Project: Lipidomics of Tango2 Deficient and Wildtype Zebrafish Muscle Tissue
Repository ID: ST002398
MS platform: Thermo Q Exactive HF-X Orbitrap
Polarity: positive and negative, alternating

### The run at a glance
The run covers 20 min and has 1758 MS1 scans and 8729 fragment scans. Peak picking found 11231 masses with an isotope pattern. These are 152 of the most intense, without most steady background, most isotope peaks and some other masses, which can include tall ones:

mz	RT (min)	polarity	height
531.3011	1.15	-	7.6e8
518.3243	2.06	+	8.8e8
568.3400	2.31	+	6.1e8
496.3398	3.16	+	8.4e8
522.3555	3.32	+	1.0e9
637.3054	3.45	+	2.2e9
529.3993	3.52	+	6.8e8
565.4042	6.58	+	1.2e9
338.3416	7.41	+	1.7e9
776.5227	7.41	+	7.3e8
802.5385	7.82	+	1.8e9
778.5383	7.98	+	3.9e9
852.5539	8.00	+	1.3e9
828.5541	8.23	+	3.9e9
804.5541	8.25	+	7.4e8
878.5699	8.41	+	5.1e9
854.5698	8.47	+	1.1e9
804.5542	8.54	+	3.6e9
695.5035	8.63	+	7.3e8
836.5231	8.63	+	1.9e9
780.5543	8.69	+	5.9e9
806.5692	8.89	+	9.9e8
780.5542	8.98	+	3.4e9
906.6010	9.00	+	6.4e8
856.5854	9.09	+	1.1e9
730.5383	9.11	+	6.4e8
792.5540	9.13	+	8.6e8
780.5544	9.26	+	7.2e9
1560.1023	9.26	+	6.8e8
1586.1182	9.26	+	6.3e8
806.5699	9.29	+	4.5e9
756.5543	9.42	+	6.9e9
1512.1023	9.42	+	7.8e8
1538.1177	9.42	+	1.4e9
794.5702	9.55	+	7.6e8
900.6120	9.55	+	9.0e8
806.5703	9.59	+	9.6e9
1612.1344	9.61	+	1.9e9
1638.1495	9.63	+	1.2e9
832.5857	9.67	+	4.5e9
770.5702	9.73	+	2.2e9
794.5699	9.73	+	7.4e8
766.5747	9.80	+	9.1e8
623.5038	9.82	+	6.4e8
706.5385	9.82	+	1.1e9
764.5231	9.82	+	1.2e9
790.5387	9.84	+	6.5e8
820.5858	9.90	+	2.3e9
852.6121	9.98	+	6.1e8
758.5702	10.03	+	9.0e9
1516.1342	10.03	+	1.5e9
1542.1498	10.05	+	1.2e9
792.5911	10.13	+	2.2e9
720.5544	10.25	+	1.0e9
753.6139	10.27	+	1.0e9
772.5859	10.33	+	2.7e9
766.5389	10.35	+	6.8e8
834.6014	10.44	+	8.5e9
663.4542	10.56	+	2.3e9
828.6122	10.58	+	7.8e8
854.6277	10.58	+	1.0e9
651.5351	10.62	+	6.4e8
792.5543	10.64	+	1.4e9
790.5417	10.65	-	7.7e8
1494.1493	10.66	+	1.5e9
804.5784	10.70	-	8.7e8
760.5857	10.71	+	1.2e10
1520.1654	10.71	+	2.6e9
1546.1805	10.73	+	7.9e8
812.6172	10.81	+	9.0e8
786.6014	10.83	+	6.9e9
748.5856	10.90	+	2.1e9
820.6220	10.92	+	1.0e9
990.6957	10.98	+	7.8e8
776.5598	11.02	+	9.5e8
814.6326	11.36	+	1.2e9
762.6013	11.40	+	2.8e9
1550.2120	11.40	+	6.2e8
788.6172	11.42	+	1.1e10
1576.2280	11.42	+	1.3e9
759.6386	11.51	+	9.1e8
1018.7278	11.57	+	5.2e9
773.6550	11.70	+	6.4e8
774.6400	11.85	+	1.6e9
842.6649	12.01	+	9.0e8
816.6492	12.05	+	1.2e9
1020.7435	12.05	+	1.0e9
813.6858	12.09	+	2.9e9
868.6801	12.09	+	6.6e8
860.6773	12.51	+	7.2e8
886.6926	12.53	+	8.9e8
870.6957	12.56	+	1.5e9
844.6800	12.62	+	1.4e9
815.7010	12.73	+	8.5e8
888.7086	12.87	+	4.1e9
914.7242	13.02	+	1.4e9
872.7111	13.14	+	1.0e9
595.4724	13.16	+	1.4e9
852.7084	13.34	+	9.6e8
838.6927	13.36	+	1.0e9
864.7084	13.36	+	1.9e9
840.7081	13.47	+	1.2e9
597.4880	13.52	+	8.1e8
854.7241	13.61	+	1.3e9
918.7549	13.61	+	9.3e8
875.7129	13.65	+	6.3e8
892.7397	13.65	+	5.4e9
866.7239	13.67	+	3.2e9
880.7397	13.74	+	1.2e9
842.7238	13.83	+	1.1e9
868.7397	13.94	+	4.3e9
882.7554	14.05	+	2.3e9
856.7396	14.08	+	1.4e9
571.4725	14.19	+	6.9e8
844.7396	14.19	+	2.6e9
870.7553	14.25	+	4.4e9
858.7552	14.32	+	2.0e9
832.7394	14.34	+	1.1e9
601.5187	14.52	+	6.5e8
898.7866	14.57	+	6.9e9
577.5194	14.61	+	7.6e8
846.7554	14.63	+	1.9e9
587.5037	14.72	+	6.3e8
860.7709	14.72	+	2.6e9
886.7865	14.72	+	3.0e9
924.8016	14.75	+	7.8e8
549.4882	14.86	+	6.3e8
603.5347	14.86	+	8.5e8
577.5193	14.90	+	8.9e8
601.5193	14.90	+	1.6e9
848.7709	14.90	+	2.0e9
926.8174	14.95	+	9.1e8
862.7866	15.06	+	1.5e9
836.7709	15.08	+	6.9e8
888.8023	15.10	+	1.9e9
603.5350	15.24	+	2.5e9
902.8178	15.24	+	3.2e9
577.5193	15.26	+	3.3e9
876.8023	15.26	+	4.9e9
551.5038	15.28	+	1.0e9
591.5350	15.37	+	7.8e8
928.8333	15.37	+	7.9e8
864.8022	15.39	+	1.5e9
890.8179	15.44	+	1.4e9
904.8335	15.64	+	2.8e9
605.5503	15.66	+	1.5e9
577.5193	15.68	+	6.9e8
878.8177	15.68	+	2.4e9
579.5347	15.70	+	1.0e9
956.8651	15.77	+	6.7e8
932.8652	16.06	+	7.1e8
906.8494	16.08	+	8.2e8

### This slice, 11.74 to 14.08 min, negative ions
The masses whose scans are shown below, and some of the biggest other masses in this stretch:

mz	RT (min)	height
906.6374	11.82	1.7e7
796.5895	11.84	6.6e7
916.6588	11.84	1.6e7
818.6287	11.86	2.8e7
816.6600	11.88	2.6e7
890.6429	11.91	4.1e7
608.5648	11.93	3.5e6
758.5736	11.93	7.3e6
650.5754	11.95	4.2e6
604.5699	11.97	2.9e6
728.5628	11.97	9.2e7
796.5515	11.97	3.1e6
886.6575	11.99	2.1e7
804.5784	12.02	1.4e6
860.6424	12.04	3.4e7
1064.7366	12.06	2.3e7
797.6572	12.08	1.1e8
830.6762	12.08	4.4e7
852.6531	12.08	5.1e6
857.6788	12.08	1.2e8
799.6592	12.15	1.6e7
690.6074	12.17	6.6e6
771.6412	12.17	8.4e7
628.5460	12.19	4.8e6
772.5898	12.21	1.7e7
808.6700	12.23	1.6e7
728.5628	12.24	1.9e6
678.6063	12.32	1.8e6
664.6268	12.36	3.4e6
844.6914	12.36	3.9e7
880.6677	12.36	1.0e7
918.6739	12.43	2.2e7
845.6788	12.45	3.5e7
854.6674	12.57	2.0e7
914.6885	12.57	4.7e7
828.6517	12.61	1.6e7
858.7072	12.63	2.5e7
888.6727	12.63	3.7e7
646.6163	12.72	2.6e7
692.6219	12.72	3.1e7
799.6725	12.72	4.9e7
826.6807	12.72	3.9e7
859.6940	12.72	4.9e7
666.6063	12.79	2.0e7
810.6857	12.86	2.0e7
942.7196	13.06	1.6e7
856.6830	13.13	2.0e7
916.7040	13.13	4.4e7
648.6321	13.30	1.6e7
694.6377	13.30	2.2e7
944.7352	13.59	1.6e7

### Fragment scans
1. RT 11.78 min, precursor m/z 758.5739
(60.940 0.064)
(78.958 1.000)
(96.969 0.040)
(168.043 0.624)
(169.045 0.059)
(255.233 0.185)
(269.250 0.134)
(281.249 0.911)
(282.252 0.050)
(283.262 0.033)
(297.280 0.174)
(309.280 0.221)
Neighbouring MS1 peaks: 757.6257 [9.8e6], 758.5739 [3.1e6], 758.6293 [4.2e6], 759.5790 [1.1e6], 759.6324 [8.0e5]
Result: Composition C42H81NO8P-; not identified further. Likely class: Glycerophospholipids. A better scan would help confirm this. The spectrum may be mixed.
Fragment ions:
- 168.043 C8H8O4-•
- 269.250 C17H33O2-
- 281.249 C18H33O2-
- 309.280 C20H37O2-

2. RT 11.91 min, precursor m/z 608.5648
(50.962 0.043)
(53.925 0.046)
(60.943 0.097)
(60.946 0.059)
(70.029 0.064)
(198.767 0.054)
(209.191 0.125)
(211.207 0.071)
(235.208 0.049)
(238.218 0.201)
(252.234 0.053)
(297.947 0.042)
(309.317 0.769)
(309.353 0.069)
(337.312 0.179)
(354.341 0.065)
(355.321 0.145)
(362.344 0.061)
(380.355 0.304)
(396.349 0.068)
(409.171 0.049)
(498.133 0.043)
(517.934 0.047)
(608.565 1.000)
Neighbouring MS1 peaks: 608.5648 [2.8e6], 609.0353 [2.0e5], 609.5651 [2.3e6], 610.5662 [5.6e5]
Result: Ion C38H74NO4-, likely [M-H]- of C38H75NO4; structure open. A better scan would help confirm this.
Fragment ions:
- 209.191 C14H25O-
- 235.208 C16H27O-
- 238.218 C15H28NO-
- 252.234 C16H30NO-
- 309.317 C21H41O-
- 337.312 C22H41O2-
- 362.344 C24H44NO-
- 380.355 C24H46NO2-
- 396.349 C24H46NO3-
- 608.565 precursor

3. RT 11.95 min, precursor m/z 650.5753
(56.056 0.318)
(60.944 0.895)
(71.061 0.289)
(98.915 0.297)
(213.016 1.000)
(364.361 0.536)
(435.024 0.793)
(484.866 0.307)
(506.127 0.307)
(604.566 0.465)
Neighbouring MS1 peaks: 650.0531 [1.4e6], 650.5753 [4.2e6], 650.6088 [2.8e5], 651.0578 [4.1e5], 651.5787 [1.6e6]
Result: Tentative composition C40H76NO5-. This ion alone may not settle the call.

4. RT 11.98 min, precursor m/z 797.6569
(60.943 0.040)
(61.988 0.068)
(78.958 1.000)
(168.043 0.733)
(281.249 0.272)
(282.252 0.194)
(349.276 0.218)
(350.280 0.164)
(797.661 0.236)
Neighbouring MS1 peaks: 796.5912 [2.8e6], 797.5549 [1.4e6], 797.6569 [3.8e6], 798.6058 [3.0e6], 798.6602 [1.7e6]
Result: Tentative composition C46H90N2O6P-. This ion alone may not settle the call.

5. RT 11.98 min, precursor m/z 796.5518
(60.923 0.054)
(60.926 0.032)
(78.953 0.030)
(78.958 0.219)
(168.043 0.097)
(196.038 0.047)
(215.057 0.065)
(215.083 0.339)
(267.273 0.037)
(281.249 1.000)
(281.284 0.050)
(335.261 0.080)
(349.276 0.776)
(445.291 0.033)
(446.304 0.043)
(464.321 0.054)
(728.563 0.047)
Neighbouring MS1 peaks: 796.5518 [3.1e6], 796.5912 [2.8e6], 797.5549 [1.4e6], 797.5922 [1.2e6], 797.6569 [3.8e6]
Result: Tentative composition C42H80NNaO9P-. This ion alone may not settle the call. The spectrum may be mixed.
Fragment ions:
- 215.057 C9H11O6-
- 215.083 C8H17NaO3P-
- 281.249 C18H33O2-
- 335.261 C21H35O3-
- 349.276 C22H37O3-
- 446.304 C21H46NNaO5P-

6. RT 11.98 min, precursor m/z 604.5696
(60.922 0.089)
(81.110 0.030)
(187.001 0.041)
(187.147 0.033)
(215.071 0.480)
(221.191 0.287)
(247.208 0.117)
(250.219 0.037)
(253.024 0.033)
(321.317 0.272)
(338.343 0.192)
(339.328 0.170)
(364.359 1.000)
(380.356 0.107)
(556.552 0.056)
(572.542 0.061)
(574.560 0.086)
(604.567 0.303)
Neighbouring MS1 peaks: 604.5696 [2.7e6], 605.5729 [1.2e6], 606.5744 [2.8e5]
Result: A weak lead: Cer 39:2;O2, C39H75NO3, [M-H]-.
Fragment ions:
- 221.191 C15H25O-
- 247.208 C17H27O-
- 321.317 C22H41O-
- 338.343 C22H44NO-
- 339.328 C22H43O2-
- 364.359 C24H46NO-
- 380.356 C24H46NO2-
- 572.542 C38H70NO2- (CH4O lost)
- 574.560 C38H72NO2- (CH2O lost)
- 604.567 precursor

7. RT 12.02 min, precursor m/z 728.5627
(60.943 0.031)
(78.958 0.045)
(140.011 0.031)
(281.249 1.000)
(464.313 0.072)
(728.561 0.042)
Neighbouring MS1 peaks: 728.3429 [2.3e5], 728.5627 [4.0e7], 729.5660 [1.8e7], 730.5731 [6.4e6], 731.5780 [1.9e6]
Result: Tentative composition C41H79NO7P-.
Fragment ions:
- 281.249 C18H33O2-
- 728.561 precursor

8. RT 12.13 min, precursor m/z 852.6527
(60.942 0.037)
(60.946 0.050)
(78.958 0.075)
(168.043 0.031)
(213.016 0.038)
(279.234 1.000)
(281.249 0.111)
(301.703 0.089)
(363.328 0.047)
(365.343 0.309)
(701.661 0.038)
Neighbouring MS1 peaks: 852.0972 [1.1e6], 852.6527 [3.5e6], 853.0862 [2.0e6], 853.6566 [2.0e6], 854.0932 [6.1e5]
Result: Probably PE 44:3, C49H92NO8P, as [M-H]-. A better scan would help confirm this. The spectrum may be mixed.
Fragment ions:
- 279.234 C18H31O2-
- 281.249 C18H33O2-
- 363.328 C24H43O2-
- 365.343 C24H45O2-

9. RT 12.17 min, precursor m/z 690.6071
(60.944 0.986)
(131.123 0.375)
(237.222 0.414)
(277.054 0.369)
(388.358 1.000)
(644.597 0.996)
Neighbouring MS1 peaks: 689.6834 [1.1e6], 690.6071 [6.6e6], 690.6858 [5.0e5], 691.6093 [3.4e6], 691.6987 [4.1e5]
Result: Composition C43H80NO5-; not identified further. This ion alone may not settle the call.

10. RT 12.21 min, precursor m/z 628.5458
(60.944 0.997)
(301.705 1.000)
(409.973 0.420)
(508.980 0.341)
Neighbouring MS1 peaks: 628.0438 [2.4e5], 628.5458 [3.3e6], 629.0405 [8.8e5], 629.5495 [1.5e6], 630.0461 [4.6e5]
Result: Likely inorganic or metal-containing ion.

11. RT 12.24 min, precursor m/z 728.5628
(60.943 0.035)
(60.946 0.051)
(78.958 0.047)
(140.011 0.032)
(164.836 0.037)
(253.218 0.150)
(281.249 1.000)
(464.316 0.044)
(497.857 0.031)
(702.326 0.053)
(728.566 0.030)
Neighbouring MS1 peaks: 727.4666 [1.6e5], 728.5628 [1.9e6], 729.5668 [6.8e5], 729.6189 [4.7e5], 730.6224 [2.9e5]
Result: Tentative composition C41H79NO7P-.
Fragment ions:
- 253.218 C16H29O2-
- 281.249 C18H33O2-
- 464.316 C23H47NO6P-
- 728.566 precursor

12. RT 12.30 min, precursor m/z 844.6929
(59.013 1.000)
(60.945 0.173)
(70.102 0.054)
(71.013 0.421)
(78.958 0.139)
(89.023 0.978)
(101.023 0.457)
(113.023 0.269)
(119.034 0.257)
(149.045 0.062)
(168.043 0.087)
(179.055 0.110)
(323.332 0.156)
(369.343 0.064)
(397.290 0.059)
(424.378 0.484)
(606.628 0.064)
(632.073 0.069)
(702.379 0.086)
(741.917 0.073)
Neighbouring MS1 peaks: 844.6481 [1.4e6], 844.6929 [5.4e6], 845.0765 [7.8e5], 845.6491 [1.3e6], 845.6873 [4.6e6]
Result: Tentative composition C48H94NO10-.

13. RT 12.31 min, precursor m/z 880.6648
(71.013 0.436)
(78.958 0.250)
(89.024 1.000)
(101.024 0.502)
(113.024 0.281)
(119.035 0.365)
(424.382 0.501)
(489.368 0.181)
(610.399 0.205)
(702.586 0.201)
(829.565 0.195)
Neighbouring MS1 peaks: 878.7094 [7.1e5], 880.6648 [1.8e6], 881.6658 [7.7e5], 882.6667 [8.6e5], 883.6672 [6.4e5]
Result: Tentative composition C48H95ClNO10-. This ion alone may not settle the call.

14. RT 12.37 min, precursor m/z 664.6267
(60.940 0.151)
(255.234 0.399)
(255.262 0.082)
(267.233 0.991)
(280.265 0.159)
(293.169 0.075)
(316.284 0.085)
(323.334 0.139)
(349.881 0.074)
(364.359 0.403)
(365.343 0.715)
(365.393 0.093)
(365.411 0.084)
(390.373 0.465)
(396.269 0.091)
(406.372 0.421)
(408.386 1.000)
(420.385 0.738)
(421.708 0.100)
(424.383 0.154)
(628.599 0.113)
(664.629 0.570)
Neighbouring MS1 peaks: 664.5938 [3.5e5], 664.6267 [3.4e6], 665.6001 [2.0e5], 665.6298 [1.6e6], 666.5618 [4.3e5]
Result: A weak lead: Cer 42:1;O3, C42H83NO4, [M-H]-.
Fragment ions:
- 255.234 C16H31O2-
- 267.233 C17H31O2-
- 280.265 C18H34NO-
- 323.334 C22H43O-
- 364.359 C24H46NO-
- 365.343 C24H45O2-
- 406.372 C26H48NO2-
- 408.386 C26H50NO2-
- 420.385 C27H50NO2-
- 424.383 C26H50NO3-
- 664.629 precursor

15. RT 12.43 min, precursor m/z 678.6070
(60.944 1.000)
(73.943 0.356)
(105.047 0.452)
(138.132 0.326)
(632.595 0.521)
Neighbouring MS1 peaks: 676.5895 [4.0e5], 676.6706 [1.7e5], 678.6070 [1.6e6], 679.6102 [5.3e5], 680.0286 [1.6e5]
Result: Likely inorganic or metal-containing ion.

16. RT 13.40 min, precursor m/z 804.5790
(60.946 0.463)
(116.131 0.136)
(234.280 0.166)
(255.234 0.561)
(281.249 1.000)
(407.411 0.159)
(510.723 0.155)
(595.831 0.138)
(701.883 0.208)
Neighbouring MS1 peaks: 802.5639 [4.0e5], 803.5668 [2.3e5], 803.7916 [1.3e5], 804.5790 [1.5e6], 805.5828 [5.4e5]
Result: Probably PC 34:1, C42H82NO8P, as [M+HCOO]-. A better scan would help confirm this.
Fragment ions:
- 255.234 C16H31O2-
- 281.249 C18H33O2-

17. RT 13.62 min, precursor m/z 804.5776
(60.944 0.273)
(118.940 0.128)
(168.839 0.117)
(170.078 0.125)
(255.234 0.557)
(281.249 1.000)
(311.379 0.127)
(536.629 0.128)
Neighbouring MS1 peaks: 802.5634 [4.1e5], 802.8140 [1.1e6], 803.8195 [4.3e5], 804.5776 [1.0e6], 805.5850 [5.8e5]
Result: Probably PC 34:1, C42H82NO8P, as [M+HCOO]-. A better scan would help confirm this.
Fragment ions:
- 255.234 C16H31O2-
- 281.249 C18H33O2-

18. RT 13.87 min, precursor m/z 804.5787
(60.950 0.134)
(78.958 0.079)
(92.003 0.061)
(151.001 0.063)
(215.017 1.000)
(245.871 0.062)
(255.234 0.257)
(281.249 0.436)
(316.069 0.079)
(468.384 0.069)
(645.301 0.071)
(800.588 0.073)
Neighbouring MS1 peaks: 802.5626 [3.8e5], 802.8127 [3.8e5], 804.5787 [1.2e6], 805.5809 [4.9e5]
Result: Tentative composition C43H83NO10P-.

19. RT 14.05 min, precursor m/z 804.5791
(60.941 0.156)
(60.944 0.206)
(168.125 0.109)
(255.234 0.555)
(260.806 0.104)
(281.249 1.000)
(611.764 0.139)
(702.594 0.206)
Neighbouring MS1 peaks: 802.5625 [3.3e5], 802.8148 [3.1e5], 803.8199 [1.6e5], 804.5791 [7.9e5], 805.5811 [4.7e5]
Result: Composition C43H83NO10P-; not identified further. A better scan would help confirm this.

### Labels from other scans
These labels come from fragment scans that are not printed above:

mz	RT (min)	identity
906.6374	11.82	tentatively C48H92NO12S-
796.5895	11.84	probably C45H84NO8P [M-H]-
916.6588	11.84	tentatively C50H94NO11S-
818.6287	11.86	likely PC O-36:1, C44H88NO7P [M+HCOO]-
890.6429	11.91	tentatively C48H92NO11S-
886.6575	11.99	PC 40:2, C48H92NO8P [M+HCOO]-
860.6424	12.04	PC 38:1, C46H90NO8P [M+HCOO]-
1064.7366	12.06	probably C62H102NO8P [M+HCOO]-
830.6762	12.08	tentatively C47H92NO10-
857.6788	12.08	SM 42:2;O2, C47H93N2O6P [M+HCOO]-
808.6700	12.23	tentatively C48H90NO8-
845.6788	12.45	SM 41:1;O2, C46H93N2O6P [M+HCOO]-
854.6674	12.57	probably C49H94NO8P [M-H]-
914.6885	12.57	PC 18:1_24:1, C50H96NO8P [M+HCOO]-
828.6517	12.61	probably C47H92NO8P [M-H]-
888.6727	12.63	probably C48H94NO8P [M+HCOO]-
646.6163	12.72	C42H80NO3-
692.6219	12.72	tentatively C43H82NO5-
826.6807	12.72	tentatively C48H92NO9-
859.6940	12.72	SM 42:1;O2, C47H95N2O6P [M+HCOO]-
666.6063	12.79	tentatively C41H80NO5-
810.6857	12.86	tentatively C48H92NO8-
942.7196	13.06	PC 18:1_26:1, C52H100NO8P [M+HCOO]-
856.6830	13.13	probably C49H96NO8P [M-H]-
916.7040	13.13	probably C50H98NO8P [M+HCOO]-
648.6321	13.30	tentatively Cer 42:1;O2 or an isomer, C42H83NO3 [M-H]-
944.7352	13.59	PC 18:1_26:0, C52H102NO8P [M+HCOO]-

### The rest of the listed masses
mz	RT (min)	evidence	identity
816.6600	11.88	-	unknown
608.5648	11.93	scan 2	probably C38H75NO4 [M-H]-
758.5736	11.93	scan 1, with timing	probably [M-H]- of the molecule that gives 804.5784 (likely PC 34:1)
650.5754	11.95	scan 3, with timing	probably [M+HCOO]- of the molecule that gives 604.5699 (tentatively Cer 39:2;O2)
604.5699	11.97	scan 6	tentatively Cer 39:2;O2, C39H75NO3 [M-H]-
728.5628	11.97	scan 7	tentatively C41H79NO7P-
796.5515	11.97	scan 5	tentatively C42H80NNaO9P- (the spectrum may be mixed)
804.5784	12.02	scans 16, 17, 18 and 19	likely PC 34:1, C42H82NO8P [M+HCOO]-
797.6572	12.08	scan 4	tentatively C46H90N2O6P-
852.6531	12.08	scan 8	likely PE 44:3, C49H92NO8P [M-H]- (the spectrum may be mixed)
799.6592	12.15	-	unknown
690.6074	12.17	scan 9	probably C43H80NO5-
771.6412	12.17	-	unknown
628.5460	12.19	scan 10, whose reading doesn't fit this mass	unknown
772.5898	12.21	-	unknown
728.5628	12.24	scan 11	tentatively C41H79NO7P-
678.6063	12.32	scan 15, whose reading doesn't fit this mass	unknown
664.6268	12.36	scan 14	tentatively Cer 42:1;O3, C42H83NO4 [M-H]-
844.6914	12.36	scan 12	tentatively C48H94NO10-
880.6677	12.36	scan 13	tentatively C48H95ClNO10-
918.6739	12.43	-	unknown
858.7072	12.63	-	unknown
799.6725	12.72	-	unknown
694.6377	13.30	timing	probably [M+HCOO]- of the molecule that gives 648.6321 (tentatively Cer 42:1;O2 or an isomer)

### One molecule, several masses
- At 11.97 min, 2 masses probably come from one molecule, tentatively Cer 39:2;O2 (C39H75NO3): 604.5699 [M-H]- and 650.5754 [M+HCOO]-.
- At 12.02 min, 2 masses probably come from one molecule, likely PC 34:1 (C42H82NO8P): 804.5784 [M+HCOO]- and 758.5736 [M-H]-.
- At 13.30 min, 2 masses probably come from one molecule, tentatively Cer 42:1;O2 or an isomer (C42H83NO3): 648.6321 [M-H]- and 694.6377 [M+HCOO]-.